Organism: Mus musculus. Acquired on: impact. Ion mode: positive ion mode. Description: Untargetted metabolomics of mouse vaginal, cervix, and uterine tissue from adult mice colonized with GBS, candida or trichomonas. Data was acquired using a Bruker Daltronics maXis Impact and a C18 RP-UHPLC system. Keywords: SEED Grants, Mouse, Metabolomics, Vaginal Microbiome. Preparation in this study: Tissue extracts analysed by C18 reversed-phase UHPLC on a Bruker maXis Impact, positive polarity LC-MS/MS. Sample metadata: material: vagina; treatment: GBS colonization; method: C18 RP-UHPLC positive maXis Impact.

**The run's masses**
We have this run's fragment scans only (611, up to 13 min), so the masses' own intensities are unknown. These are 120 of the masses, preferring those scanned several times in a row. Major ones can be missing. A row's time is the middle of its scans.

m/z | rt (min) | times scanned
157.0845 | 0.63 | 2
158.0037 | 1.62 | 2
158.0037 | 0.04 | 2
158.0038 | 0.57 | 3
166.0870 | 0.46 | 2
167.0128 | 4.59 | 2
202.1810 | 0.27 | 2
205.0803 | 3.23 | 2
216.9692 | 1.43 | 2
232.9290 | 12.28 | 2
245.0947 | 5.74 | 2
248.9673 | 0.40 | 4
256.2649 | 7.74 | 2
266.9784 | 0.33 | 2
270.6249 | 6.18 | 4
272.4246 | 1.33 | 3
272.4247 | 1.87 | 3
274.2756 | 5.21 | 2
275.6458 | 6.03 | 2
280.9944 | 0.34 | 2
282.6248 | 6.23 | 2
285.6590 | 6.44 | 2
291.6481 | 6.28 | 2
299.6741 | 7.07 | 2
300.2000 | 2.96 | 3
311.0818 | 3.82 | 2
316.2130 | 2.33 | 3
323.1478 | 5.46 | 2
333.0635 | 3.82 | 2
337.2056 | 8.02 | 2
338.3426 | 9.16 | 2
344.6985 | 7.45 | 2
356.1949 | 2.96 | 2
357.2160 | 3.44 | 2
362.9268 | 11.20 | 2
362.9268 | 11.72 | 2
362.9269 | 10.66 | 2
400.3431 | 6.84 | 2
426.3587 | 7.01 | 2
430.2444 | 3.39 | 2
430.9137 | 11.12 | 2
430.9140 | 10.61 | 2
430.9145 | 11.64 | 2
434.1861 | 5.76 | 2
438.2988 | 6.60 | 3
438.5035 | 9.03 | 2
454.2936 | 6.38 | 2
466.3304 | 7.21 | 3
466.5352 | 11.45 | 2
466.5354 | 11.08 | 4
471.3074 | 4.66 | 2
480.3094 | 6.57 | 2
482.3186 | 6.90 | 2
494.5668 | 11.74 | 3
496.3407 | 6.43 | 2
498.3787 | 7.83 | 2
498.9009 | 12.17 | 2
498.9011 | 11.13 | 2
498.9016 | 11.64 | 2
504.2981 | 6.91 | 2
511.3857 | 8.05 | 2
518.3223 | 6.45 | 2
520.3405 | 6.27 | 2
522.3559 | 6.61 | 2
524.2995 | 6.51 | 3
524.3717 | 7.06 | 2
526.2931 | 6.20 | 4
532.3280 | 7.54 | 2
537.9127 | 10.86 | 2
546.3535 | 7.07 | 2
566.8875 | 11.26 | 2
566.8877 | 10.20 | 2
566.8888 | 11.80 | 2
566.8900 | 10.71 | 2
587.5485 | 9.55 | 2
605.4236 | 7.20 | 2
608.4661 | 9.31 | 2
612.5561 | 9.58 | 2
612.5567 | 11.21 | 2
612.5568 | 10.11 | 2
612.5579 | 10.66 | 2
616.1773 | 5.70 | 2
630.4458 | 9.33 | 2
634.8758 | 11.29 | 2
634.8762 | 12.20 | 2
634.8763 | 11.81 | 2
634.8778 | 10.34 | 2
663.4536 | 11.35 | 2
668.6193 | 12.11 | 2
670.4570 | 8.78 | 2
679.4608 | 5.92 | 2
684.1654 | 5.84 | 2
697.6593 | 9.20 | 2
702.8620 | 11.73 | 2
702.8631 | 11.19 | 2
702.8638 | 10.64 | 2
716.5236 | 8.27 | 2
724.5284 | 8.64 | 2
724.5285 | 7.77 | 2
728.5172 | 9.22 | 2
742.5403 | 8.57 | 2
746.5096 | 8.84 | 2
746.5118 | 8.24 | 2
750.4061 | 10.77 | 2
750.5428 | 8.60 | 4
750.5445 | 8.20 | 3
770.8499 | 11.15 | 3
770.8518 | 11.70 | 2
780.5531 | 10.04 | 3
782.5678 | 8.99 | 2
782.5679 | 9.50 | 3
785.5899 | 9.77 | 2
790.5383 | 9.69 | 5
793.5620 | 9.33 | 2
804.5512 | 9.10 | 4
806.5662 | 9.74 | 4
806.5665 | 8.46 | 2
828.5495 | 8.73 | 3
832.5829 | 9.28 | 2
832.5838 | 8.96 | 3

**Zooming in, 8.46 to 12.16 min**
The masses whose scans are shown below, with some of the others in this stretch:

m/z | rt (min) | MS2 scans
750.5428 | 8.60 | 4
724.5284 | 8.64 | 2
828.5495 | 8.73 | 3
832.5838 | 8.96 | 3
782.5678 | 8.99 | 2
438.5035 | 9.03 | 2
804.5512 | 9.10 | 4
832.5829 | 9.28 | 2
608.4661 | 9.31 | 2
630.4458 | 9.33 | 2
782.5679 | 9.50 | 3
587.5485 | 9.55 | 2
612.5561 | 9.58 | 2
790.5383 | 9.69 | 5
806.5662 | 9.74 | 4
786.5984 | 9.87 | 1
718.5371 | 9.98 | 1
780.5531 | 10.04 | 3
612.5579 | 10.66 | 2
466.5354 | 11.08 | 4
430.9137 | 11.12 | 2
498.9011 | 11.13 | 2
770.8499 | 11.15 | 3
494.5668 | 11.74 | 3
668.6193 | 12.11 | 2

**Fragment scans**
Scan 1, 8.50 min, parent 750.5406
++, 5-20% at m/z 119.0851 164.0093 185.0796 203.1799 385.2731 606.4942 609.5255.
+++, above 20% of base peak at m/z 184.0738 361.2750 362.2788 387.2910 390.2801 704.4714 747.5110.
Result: The ion is C43H77NO7P+. Confidence 0.99. Class: Glycerophospholipids.
Peak assignments:
  m/z 184.0738 C5H15NO4P+
  m/z 203.1799 C15H23+
  m/z 361.2750 C23H37O3+
  m/z 385.2731 C18H42O6P+
  m/z 387.2910 C25H39O3+

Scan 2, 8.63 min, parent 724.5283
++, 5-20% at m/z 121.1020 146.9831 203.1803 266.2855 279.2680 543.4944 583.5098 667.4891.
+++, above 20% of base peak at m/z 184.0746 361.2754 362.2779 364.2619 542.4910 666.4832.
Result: The ion is C41H75NO7P+. Confidence 0.99. Class: Glycerophospholipids.
Peak assignments:
  m/z 121.1020 C9H13+
  m/z 184.0746 C5H15NO4P+
  m/z 203.1803 C15H23+
  m/z 266.2855 C18H36N+
  m/z 361.2754 C23H37O3+
  m/z 364.2619 C18H39NO4P+
  m/z 583.5098 C39H67O3+ (C2H8NO4P lost)

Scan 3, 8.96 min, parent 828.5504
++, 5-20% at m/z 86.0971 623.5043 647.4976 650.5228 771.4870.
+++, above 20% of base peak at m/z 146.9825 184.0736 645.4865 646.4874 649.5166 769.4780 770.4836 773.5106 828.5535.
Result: The ion is C46H80NNaO8P+. Confidence 0.98. Class: Glycerophospholipids.
Peak assignments:
  m/z 86.0971 C5H12N+
  m/z 146.9825 C2H5NaO4P+
  m/z 773.5106 C43H75NaO8P+ (C3H5N lost)
  m/z 828.5535 C46H80NNaO8P+ precursor

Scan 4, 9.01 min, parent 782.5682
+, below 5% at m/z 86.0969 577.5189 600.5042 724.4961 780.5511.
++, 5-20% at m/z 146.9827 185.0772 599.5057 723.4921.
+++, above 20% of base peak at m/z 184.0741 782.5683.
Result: The ion is C42H82NNaO8P+. Confidence 0.97. Class: Glycerophospholipids.
Peak assignments:
  m/z 146.9827 C2H5NaO4P+
  m/z 782.5683 C42H82NNaO8P+ precursor

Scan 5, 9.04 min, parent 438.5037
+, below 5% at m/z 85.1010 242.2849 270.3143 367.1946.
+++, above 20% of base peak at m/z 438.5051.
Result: The ion is C30H64N+. Confidence 0.98. Class: Organonitrogen compounds.
Peak assignments:
  m/z 85.1010 C6H13+
  m/z 242.2849 C16H36N+ (C14H28 lost)
  m/z 438.5051 C30H64N+ precursor

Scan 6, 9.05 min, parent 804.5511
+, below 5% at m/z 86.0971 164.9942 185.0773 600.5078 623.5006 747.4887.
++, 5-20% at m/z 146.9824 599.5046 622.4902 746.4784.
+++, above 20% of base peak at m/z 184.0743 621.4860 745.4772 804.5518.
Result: [M+H]+ of PC 38:7, C46H78NO8P. Confidence 0.94.
Peak assignments:
  m/z 184.0743 C5H15NO4P+
  m/z 599.5046 C39H67O4+
  m/z 621.4860 C34H70O7P+ (C12H9NO lost)
  m/z 804.5518 C46H79NO8P+ precursor

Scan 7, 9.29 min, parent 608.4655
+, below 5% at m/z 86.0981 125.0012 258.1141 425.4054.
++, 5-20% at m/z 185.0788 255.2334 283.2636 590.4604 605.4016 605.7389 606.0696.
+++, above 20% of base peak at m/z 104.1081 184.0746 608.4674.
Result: Level 3: LPC 24:0 | C32H66NO7P | [M+H]+.
Peak assignments:
  m/z 104.1081 C5H14NO+
  m/z 184.0746 C5H15NO4P+
  m/z 255.2334 C16H31O2+
  m/z 283.2636 C18H35O2+
  m/z 608.4674 C32H67NO7P+ precursor

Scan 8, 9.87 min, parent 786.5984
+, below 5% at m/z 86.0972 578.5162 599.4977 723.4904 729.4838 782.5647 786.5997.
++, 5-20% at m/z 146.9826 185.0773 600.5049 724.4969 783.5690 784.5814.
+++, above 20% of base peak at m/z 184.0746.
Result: The ion is C44H85NO8P+. Confidence 0.99. Class: Glycerophospholipids.
Peak assignments:
  m/z 184.0746 C5H15NO4P+
  m/z 578.5162 C36H68NO4+
  m/z 786.5997 C44H85NO8P+ precursor

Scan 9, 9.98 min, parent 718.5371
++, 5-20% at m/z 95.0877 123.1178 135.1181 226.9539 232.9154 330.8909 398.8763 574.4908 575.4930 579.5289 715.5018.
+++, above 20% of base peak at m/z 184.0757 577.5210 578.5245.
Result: The ion is C39H77NO8P+. Confidence 1.00. Class: Glycerophospholipids.
Peak assignments:
  m/z 123.1178 C9H15+
  m/z 135.1181 C10H15+
  m/z 184.0757 C12H10NO+
  m/z 577.5210 C37H69O4+ (C2H8NO4P lost)

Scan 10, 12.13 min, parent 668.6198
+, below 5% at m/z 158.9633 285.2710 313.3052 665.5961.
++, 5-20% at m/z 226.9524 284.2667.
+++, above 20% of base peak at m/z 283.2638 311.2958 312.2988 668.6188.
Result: Best ion formula, uncertain: C41H82NO5+.
Peak assignments:
  m/z 283.2638 C18H35O2+
  m/z 311.2958 C20H39O2+
  m/z 668.6188 C41H82NO5+ precursor

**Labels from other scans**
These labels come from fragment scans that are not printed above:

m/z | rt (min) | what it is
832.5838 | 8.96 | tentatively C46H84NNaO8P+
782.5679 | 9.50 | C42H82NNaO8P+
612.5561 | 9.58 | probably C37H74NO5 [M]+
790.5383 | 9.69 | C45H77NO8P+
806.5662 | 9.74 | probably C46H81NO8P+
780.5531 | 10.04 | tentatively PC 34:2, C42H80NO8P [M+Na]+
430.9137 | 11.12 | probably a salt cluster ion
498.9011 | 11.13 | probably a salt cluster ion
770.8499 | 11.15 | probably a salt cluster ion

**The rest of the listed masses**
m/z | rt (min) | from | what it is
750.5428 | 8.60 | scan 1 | C43H77NO7P+
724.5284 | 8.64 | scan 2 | C41H75NO7P+
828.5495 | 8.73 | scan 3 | C46H80NNaO8P+
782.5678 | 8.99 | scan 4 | C42H82NNaO8P+
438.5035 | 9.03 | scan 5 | C30H64N+
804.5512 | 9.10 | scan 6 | PC 38:7, C46H78NO8P [M+H]+
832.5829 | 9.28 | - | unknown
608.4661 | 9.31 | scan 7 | LPC 24:0, C32H66NO7P [M+H]+
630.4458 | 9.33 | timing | probably [M+Na]+ of the molecule that gives 608.4661 (LPC 24:0)
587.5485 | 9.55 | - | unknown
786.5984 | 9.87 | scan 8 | C44H85NO8P+
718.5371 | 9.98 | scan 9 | C39H77NO8P+
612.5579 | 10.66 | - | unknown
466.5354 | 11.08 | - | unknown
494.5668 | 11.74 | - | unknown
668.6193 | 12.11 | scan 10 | tentatively C41H82NO5+

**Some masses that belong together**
- At 9.31 min, 2 masses probably come from one molecule, LPC 24:0 (C32H66NO7P): 608.4661 [M+H]+ and 630.4458 [M+Na]+.